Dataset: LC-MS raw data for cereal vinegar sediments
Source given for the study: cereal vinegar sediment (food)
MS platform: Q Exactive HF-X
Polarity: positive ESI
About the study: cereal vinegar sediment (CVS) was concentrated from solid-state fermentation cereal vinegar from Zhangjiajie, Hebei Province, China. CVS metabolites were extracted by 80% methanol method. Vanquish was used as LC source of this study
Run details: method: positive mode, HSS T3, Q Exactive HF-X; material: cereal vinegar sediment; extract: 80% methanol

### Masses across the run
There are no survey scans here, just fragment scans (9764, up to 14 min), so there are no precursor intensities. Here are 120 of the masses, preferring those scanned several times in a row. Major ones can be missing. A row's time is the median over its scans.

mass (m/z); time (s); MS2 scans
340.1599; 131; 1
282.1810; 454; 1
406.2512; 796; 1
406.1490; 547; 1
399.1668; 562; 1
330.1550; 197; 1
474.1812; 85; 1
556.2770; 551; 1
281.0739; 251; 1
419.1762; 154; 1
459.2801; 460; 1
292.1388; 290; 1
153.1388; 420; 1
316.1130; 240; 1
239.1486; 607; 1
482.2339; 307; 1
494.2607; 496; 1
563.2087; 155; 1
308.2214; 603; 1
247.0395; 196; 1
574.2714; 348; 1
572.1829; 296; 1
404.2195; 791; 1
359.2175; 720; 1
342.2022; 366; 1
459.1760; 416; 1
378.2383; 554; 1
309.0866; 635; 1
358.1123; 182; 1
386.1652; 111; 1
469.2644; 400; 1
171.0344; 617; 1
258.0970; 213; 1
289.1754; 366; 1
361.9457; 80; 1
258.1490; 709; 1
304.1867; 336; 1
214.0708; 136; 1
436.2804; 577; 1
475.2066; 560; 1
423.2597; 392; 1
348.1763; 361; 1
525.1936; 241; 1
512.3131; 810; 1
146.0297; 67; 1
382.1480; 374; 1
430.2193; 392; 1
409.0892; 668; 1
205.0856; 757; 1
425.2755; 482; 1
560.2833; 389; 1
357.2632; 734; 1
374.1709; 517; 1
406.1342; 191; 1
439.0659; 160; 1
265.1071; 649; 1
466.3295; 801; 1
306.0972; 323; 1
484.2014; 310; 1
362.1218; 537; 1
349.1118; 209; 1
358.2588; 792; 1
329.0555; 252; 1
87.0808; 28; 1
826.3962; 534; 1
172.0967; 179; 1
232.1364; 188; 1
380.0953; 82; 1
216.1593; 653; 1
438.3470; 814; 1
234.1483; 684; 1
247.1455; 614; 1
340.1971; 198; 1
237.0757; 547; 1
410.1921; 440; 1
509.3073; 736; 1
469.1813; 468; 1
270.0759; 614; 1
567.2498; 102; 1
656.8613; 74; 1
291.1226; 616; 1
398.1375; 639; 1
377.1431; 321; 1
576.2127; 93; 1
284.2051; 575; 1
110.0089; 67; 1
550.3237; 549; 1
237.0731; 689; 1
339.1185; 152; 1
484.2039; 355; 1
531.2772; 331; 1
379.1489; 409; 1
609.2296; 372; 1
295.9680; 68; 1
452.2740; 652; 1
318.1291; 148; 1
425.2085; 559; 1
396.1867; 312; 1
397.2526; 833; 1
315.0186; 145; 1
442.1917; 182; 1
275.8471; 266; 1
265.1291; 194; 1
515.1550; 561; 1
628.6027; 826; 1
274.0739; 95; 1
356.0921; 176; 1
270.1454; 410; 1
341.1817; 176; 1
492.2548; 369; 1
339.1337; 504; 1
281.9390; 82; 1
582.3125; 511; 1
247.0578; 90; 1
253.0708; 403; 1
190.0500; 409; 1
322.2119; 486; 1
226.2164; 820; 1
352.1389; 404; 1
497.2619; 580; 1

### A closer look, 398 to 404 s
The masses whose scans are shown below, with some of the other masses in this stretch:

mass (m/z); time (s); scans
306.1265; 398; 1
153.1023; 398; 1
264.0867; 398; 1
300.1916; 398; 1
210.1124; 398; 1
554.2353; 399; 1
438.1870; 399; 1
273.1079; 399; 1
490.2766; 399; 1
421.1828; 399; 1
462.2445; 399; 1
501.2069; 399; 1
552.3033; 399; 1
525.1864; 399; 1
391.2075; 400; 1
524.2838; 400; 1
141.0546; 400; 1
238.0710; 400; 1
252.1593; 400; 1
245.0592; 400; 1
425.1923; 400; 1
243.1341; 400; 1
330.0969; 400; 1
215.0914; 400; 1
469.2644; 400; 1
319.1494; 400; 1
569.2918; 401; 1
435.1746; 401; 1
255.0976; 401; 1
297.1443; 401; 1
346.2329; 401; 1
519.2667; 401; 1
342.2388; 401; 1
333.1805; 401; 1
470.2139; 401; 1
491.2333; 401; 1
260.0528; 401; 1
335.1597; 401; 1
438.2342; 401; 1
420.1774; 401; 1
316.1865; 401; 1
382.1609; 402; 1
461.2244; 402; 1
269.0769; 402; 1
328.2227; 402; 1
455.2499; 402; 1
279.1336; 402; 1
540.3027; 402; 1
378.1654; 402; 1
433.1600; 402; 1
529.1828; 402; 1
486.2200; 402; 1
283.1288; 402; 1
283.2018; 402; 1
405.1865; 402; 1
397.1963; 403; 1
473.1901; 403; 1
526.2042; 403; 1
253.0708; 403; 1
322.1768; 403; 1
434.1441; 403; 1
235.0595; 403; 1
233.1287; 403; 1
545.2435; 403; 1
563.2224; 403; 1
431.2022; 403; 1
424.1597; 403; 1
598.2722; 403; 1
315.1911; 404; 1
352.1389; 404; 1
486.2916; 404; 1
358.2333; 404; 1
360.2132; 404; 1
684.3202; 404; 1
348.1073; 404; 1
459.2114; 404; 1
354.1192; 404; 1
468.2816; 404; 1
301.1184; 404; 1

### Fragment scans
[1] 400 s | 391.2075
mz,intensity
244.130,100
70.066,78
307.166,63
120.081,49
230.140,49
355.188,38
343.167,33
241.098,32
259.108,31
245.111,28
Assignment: Neutral losses: 2 H2O to 355.188. Fragments with one fitting formula: 120.081 C8H10N+, 70.066 C4H8N+. Commonly read as 120.081 (phenylalanine immonium), 70.066 (proline immonium), though other structures fit.

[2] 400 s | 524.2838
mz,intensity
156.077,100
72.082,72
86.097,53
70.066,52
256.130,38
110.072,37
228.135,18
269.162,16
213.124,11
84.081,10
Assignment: Fragments with one fitting formula: 156.077 C6H10N3O2+, 110.072 C5H8N3+, 86.097 C5H12N+, 84.081 C5H10N+, 72.082 C4H10N+, 70.066 C4H8N+. Commonly read as 110.072 (histidine immonium), 86.097 (leucine or isoleucine immonium), 70.066 (proline immonium), though other structures fit.

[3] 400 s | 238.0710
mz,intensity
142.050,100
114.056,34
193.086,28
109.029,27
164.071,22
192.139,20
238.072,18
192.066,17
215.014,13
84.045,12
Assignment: The ion is C11H12NO5+. (p = 1.00). Likely class: Carboxylic acids and derivatives. Possibly formed in the source.
Peak formulas, by exact mass:
84.045 C4H6NO+
109.029 C6H5O2+
114.056 C5H8NO2+
142.050 C6H8NO3+ loss of C5H4O2
164.071 C9H10NO2+ loss of C2H2O3
192.066 C10H10NO3+ loss of CH2O2
238.072 precursor

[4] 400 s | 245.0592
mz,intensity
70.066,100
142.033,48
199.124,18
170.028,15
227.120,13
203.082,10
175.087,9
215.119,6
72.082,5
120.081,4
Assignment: Best ion formula, uncertain: C9H13N2O4S+. (p = 0.54).
Peak formulas, by exact mass:
70.066 C4H8N+
72.082 C4H10N+
120.081 C8H10N+
142.033 C6H8NOS+
170.028 C7H8NO2S+ loss of C2H5NO2

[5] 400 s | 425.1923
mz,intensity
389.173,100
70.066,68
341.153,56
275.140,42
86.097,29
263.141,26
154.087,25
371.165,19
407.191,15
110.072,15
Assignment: Neutral losses: 2 H2O to 389.173, C6H10O5 to 263.141. Fragments with one fitting formula: 154.087 C8H12NO2+, 110.072 C5H8N3+, 86.097 C5H12N+, 70.066 C4H8N+. Commonly read as 110.072 (histidine immonium), 86.097 (leucine or isoleucine immonium), 70.066 (proline immonium), though other structures fit.

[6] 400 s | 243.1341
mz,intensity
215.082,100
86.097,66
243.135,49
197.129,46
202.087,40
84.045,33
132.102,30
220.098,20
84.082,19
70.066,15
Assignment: The ion is C11H19N2O4+. (p = 1.00).
Peak formulas, by exact mass:
70.066 C4H8N+
84.045 C4H6NO+
84.082 C5H10N+
86.097 C5H12N+
132.102 C6H14NO2+
197.129 C10H17N2O2+ loss of CH2O2
243.135 precursor

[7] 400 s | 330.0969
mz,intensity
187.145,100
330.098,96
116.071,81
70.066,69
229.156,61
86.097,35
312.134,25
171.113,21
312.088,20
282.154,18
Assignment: Best ion formula, uncertain: C17H16NO6+. Another ion of the same compound would help confirm this.

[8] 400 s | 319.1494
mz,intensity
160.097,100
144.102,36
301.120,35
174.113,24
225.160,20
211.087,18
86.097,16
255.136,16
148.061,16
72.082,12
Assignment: Neutral losses: CH2O2 + H2O to 255.136. Fragments with one fitting formula: 174.113 C8H16NO3+, 160.097 C7H14NO3+, 148.061 C5H10NO4+, 144.102 C7H14NO2+, 86.097 C5H12N+, 72.082 C4H10N+. Commonly read as 86.097 (leucine or isoleucine immonium), though other structures fit.

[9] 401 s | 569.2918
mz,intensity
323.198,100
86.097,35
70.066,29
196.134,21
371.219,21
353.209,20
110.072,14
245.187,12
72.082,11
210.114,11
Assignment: Neutral losses: C12H20O10 to 245.187. Fragments with one fitting formula: 110.072 C5H8N3+, 86.097 C5H12N+, 70.066 C4H8N+. Commonly read as 86.097 (leucine or isoleucine immonium), 70.066 (proline immonium), though other structures fit.

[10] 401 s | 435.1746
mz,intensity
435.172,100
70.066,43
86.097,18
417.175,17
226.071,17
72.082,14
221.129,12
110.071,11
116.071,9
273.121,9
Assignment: Fragments with one fitting formula: 116.071 C5H10NO2+, 86.097 C5H12N+, 72.082 C4H10N+, 70.066 C4H8N+. Commonly read as 86.097 (leucine or isoleucine immonium), 70.066 (proline immonium), though other structures fit.

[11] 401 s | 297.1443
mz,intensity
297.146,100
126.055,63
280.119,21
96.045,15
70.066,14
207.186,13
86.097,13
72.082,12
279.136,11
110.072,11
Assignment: The ion is C14H21N2O5+. (p = 1.00).
Peak formulas, by exact mass:
70.066 C4H8N+
72.082 C4H10N+
86.097 C5H12N+
96.045 C5H6NO+
126.055 C6H8NO2+
280.119 C14H18NO5+ loss of NH3
297.146 precursor

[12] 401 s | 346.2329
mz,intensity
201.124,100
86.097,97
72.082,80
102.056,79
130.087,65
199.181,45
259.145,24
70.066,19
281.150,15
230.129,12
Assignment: C16H32N3O5+; most likely C16H31N3O5 as [M+H]+. No structure assigned. (p = 0.99).
Peak formulas, by exact mass:
70.066 C4H8N+
72.082 C4H10N+
86.097 C5H12N+
102.056 C4H8NO2+
130.087 C6H12NO2+
199.181 C11H23N2O+
201.124 C9H17N2O3+
230.129 C13H16N3O+

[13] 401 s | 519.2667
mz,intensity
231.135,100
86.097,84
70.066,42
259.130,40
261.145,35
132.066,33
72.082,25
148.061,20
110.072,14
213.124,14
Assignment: Fragments with one fitting formula: 132.066 C5H10NO3+, 110.072 C5H8N3+, 86.097 C5H12N+, 72.082 C4H10N+, 70.066 C4H8N+. Commonly read as 86.097 (leucine or isoleucine immonium), 70.066 (proline immonium), though other structures fit.

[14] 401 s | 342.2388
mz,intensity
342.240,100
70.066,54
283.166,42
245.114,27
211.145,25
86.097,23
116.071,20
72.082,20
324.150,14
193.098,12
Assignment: Neutral losses: C3H9N to 283.166. Fragments with one fitting formula: 116.071 C5H10NO2+, 86.097 C5H12N+, 72.082 C4H10N+, 70.066 C4H8N+. Commonly read as 86.097 (leucine or isoleucine immonium), 70.066 (proline immonium), though other structures fit.

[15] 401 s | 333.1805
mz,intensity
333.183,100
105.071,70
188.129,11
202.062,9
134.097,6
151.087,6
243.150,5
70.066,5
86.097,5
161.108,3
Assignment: Best ion formula, uncertain: C18H25N2O4+. (p = 0.52).
Peak formulas, by exact mass:
70.066 C4H8N+
86.097 C5H12N+
105.071 C8H9+
134.097 C9H12N+
151.087 C8H11N2O+
161.108 C10H13N2+
188.129 C9H18NO3+
243.150 C15H19N2O+ loss of C3H6O3
333.183 precursor

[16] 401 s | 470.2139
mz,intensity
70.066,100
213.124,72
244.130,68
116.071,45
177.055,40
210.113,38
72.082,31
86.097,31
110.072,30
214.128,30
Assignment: Ranked ion formulas (unconfirmed): C22H36N3O4S2+, score 0.18. Fragments with one fitting formula: 116.071 C5H10NO2+, 110.072 C5H8N3+, 86.097 C5H12N+, 72.082 C4H10N+, 70.066 C4H8N+. Commonly read as 110.072 (histidine immonium), 86.097 (leucine or isoleucine immonium), 70.066 (proline immonium), though other structures fit.

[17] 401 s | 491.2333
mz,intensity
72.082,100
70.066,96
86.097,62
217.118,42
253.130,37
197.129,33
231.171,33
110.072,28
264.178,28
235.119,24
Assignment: Fragments with one fitting formula: 110.072 C5H8N3+, 86.097 C5H12N+, 72.082 C4H10N+, 70.066 C4H8N+. Commonly read as 110.072 (histidine immonium), 86.097 (leucine or isoleucine immonium), 70.066 (proline immonium), though other structures fit.

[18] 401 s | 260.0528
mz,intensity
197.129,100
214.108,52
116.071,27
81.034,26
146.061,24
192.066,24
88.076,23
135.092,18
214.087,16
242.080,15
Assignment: The ion is C11H11NNaO5+. Another ion of the same compound would help confirm this. Some main peaks are unassigned, so the spectrum may be mixed.

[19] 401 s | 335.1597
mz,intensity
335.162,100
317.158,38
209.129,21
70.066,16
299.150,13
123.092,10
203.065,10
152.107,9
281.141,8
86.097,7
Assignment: Best ion formula, uncertain: C17H23N2O5+. Another ion of the same compound would help confirm this. (p = 0.82).
Peak formulas, by exact mass:
70.066 C4H8N+
86.097 C5H12N+
123.092 C7H11N2+
152.107 C9H14NO+
209.129 C11H17N2O2+
335.162 precursor

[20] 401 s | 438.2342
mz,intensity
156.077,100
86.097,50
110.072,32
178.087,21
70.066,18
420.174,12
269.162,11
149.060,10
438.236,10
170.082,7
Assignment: Best ion formula, uncertain: C20H32N5O6+. (p = 0.53).
Peak formulas, by exact mass:
70.066 C4H8N+
86.097 C5H12N+
110.072 C5H8N3+
149.060 C9H9O2+
156.077 C6H10N3O2+
170.082 C8H12NO3+
178.087 C10H12NO2+
269.162 C12H21N4O3+
438.236 precursor

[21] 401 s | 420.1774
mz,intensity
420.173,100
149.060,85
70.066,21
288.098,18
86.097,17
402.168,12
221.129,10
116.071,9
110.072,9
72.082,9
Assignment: Ranked ion formulas (unconfirmed): C21H22N7O3+, score 0.40; C20H26N3O7+, score 0.10. Neutral losses: H2O to 402.168. Fragments with one fitting formula: 116.071 C5H10NO2+, 110.072 C5H8N3+, 86.097 C5H12N+, 72.082 C4H10N+, 70.066 C4H8N+. Commonly read as 86.097 (leucine or isoleucine immonium), 70.066 (proline immonium), though other structures fit.

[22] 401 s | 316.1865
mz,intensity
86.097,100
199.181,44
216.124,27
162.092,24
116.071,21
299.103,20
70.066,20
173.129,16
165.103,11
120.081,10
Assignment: C14H26N3O5+; most likely C14H25N3O5 as [M+H]+. No structure assigned. (p = 0.87). Likely class: Carboxylic acids and derivatives.
Structure candidates for C14H25N3O5 [M+H]+, most likely first:
Leu-Ser-Pro, CC(C)CC(N)C(=O)NC(CO)C(=O)N1CCCC1C(=O)O: 20%
Ser-Leu-Pro, CC(C)CC(NC(=O)C(N)CO)C(=O)N1CCCC1C(=O)O: 19%
Ser-Ile-Pro, CCC(C)C(NC(=O)C(N)CO)C(=O)N1CCCC1C(=O)O: 11%
Ile-Ser-Pro, CCC(C)C(N)C(=O)NC(CO)C(=O)N1CCCC1C(=O)O: 8%
none of these: 42%
Peak formulas, by exact mass:
70.066 C4H8N+
86.097 C5H12N+
116.071 C5H10NO2+
120.081 C8H10N+
162.092 C10H12NO+
165.103 C9H13N2O+
173.129 C8H17N2O2+
199.181 C11H23N2O+
216.124 C10H18NO4+

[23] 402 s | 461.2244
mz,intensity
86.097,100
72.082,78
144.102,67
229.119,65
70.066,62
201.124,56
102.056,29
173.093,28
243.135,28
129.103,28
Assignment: Ranked ion formulas (unconfirmed): C19H33N4O9+, score 0.10. Fragments with one fitting formula: 173.093 C7H13N2O3+, 144.102 C7H14NO2+, 129.103 C6H13N2O+, 102.056 C4H8NO2+, 86.097 C5H12N+, 72.082 C4H10N+, 70.066 C4H8N+. Commonly read as 86.097 (leucine or isoleucine immonium), 70.066 (proline immonium), though other structures fit.

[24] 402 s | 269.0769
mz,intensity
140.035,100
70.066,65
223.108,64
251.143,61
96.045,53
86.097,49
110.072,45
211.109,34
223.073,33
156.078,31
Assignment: Best ion formula, uncertain: C11H13N2O6+. (p = 0.60).
Peak formulas, by exact mass:
70.066 C4H8N+
96.045 C5H6NO+
140.035 C6H6NO3+
223.073 C10H11N2O4+ loss of CH2O2

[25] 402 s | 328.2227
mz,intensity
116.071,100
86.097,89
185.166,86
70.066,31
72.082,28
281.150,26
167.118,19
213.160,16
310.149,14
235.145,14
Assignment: [M+H]+ of C16H29N3O4; a weak lead is Leu-Val-Pro, CC(C)CC(N)C(=O)NC(C(=O)N1CCCC1C(=O)O)C(C)C or something close to it. (p = 0.51).
Structure candidates for C16H29N3O4 [M+H]+, most likely first:
Leu-Val-Pro, CC(C)CC(N)C(=O)NC(C(=O)N1CCCC1C(=O)O)C(C)C: 6%
Ile-Val-Pro, CCC(C)C(N)C(=O)NC(C(=O)N1CCCC1C(=O)O)C(C)C: 6%
none of these: 88%
Peak formulas, by exact mass:
70.066 C4H8N+
72.082 C4H10N+
86.097 C5H12N+
116.071 C5H10NO2+
167.118 C9H15N2O+
185.166 C10H21N2O+
213.160 C11H21N2O2+
235.145 C13H19N2O2+

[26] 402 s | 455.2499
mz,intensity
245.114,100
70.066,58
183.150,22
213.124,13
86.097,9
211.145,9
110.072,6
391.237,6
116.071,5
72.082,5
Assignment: C21H35N4O7+; most likely C21H34N4O7 as [M+H]+. No structure assigned. (p = 0.97). Likely class: Polypeptides.
Peak formulas, by exact mass:
70.066 C4H8N+
72.082 C4H10N+
86.097 C5H12N+
110.072 C5H8N3+
116.071 C5H10NO2+
183.150 C10H19N2O+
211.145 C11H19N2O2+
213.124 C10H17N2O3+
245.114 C10H17N2O5+
391.237 C20H31N4O4+ loss of CH2O2 + H2O

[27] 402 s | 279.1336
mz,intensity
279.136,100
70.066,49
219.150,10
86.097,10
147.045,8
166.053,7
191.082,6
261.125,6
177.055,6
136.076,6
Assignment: Best ion formula, uncertain: C14H19N2O4+. (p = 0.81). Likely class: Carboxylic acids and derivatives.
Peak formulas, by exact mass:
70.066 C4H8N+
86.097 C5H12N+
136.076 C8H10NO+
147.045 C9H7O2+
166.053 C11H6N2+•
177.055 C10H9O3+
191.082 C10H11N2O2+ loss of C4H8O2
261.125 C14H17N2O3+ loss of H2O
279.136 precursor

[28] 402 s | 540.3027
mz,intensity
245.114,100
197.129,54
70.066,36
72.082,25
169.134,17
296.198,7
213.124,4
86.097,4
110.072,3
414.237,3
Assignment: C25H42N5O8+; most likely C25H41N5O8 as [M+H]+. No structure assigned. (p = 0.99).
Structure candidates for C25H41N5O8 [M+H]+, most likely first:
CC(C)C(N)C(=O)N1CCCC1C(=O)NC(C(=O)N1CCCC1C(=O)NC(CCC(=O)O)C(=O)O)C(C)C (in silico): 17%
none of these: 83%
Peak formulas, by exact mass:
70.066 C4H8N+
72.082 C4H10N+
169.134 C9H17N2O+
197.129 C10H17N2O2+
213.124 C10H17N2O3+
245.114 C10H17N2O5+
296.198 C15H26N3O3+

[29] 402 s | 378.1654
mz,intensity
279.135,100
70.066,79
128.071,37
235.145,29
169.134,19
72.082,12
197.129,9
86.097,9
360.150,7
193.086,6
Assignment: Ranked ion formulas (unconfirmed): C18H24N3O6+, score 0.68. If right, neutral C18H23N3O6, [M+H]+. Assuming C18H24N3O6+: assigned product ions: 279.135 C14H19N2O4+, 235.145 C13H19N2O2+, 197.129 C10H17N2O2+, 193.086 C11H13O3+, 169.134 C9H17N2O+, 128.071 C6H10NO2+, 86.097 C5H12N+, 72.082 C4H10N+, 70.066 C4H8N+.

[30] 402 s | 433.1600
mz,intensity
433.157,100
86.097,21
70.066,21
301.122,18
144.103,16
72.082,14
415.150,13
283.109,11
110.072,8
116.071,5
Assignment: Ranked ion formulas (unconfirmed): C15H26N6O7P+, score 0.17. Fragments with one fitting formula: 144.103 C7H14NO2+, 116.071 C5H10NO2+, 110.072 C5H8N3+, 86.097 C5H12N+, 72.082 C4H10N+, 70.066 C4H8N+. Commonly read as 110.072 (histidine immonium), 86.097 (leucine or isoleucine immonium), 70.066 (proline immonium), though other structures fit.

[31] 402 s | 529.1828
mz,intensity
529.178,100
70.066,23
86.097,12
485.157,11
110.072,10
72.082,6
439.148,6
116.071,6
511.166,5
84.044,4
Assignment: Fragments with one fitting formula: 116.071 C5H10NO2+, 110.072 C5H8N3+, 86.097 C5H12N+, 84.044 C4H6NO+, 72.082 C4H10N+, 70.066 C4H8N+. Commonly read as 110.072 (histidine immonium), 86.097 (leucine or isoleucine immonium), 84.044 (glutamate or glutamine fragment), though other structures fit.

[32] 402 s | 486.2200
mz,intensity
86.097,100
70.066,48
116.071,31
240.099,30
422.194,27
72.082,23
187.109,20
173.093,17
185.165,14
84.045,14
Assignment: Fragments with one fitting formula: 173.093 C7H13N2O3+, 116.071 C5H10NO2+, 86.097 C5H12N+, 84.045 C4H6NO+, 72.082 C4H10N+, 70.066 C4H8N+. Commonly read as 86.097 (leucine or isoleucine immonium), 70.066 (proline immonium), though other structures fit.

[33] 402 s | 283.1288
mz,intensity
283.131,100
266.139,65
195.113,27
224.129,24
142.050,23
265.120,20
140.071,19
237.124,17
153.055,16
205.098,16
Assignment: Best ion formula, uncertain: C13H19N2O5+. (p = 0.84).
Peak formulas, by exact mass:
140.071 C7H10NO2+
142.050 C6H8NO3+
153.055 C8H9O3+
195.113 C10H15N2O2+ loss of C3H4O3
205.098 C11H13N2O2+ loss of C2H6O3
224.129 C12H18NO3+ loss of CHNO2
237.124 C12H17N2O3+ loss of CH2O2
265.120 C13H17N2O4+ loss of H2O
283.131 precursor

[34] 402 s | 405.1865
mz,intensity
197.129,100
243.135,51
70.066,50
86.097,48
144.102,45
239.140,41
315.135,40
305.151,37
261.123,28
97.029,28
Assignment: Ranked ion formulas (unconfirmed): C17H29N2O9+, score 0.40. Neutral losses: C6H10O5 to 243.135. Fragments with one fitting formula: 144.102 C7H14NO2+, 97.029 C5H5O2+, 86.097 C5H12N+, 70.066 C4H8N+. Commonly read as 86.097 (leucine or isoleucine immonium), 70.066 (proline immonium), though other structures fit.

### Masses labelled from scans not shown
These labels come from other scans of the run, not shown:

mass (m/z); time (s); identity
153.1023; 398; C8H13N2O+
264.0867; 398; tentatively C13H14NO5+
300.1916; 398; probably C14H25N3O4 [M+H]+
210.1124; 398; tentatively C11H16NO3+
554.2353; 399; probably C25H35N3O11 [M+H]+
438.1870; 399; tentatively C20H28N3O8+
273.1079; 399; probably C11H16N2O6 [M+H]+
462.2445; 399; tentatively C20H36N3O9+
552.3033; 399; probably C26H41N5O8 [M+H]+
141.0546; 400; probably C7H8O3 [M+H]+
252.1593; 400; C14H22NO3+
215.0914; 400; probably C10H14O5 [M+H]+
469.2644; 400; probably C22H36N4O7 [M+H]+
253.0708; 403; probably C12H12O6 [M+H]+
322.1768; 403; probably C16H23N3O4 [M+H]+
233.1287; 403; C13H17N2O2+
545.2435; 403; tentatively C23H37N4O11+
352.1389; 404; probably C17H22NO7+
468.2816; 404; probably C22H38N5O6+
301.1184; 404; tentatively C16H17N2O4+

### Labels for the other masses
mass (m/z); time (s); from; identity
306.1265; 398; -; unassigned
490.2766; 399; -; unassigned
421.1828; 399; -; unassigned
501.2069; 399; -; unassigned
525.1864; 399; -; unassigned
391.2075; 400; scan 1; unassigned
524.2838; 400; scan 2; unassigned
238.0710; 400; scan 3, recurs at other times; C11H12NO5+ (perhaps background, or a peak's tail)
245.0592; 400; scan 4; tentatively C9H13N2O4S+
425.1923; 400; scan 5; unassigned
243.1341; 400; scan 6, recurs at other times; C11H19N2O4+ (perhaps background, or a peak's tail)
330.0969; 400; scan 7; tentatively C17H16NO6+
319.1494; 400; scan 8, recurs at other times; unassigned (perhaps background, or a peak's tail)
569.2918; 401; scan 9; unassigned
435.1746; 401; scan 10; unassigned
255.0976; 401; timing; probably [M+H-H2O]+ of the molecule that gives 273.1079 (C11H16N2O6)
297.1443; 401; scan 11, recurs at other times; C14H21N2O5+ (perhaps background, or a peak's tail)
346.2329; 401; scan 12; probably C16H31N3O5 [M+H]+
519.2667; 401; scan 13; unassigned
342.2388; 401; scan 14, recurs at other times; unassigned (perhaps background, or a peak's tail)
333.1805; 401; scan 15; tentatively C18H25N2O4+
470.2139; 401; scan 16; unassigned
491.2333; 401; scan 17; unassigned
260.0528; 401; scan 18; probably C11H11NNaO5+ (the spectrum may be mixed)
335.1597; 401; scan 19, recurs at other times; tentatively C17H23N2O5+ (perhaps background, or a peak's tail)
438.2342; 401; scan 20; tentatively C20H32N5O6+
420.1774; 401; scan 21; unassigned
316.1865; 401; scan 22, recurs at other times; probably C14H25N3O5 [M+H]+ (perhaps background, or a peak's tail)
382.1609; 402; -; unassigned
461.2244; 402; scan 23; unassigned
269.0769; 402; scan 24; tentatively C11H13N2O6+
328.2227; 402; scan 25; tentatively Leu-Val-Pro or an isomer, C16H29N3O4 [M+H]+
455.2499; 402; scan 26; probably C21H34N4O7 [M+H]+
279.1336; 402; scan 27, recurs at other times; tentatively C14H19N2O4+ (perhaps background, or a peak's tail)
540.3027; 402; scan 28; probably C25H41N5O8 [M+H]+
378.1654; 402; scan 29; unassigned
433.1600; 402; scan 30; unassigned
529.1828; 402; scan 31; unassigned
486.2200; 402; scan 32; unassigned
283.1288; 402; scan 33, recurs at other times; tentatively C13H19N2O5+ (perhaps background, or a peak's tail)
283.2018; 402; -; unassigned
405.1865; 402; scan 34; unassigned
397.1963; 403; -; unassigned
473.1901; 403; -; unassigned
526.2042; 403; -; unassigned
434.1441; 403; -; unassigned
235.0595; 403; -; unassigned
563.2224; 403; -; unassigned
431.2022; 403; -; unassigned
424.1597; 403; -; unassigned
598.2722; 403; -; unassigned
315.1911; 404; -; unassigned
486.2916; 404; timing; probably [M+NH4]+ of the molecule that gives 469.2644 (C22H36N4O7)
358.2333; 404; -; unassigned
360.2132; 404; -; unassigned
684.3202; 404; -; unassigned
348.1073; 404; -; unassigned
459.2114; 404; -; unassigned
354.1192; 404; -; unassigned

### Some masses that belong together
- At 399 s, 2 masses probably come from one molecule, C11H16N2O6: 273.1079 [M+H]+ and 255.0976 [M+H-H2O]+.
- At 400 s, 2 masses probably come from one molecule, C22H36N4O7: 469.2644 [M+H]+ and 486.2916 [M+NH4]+.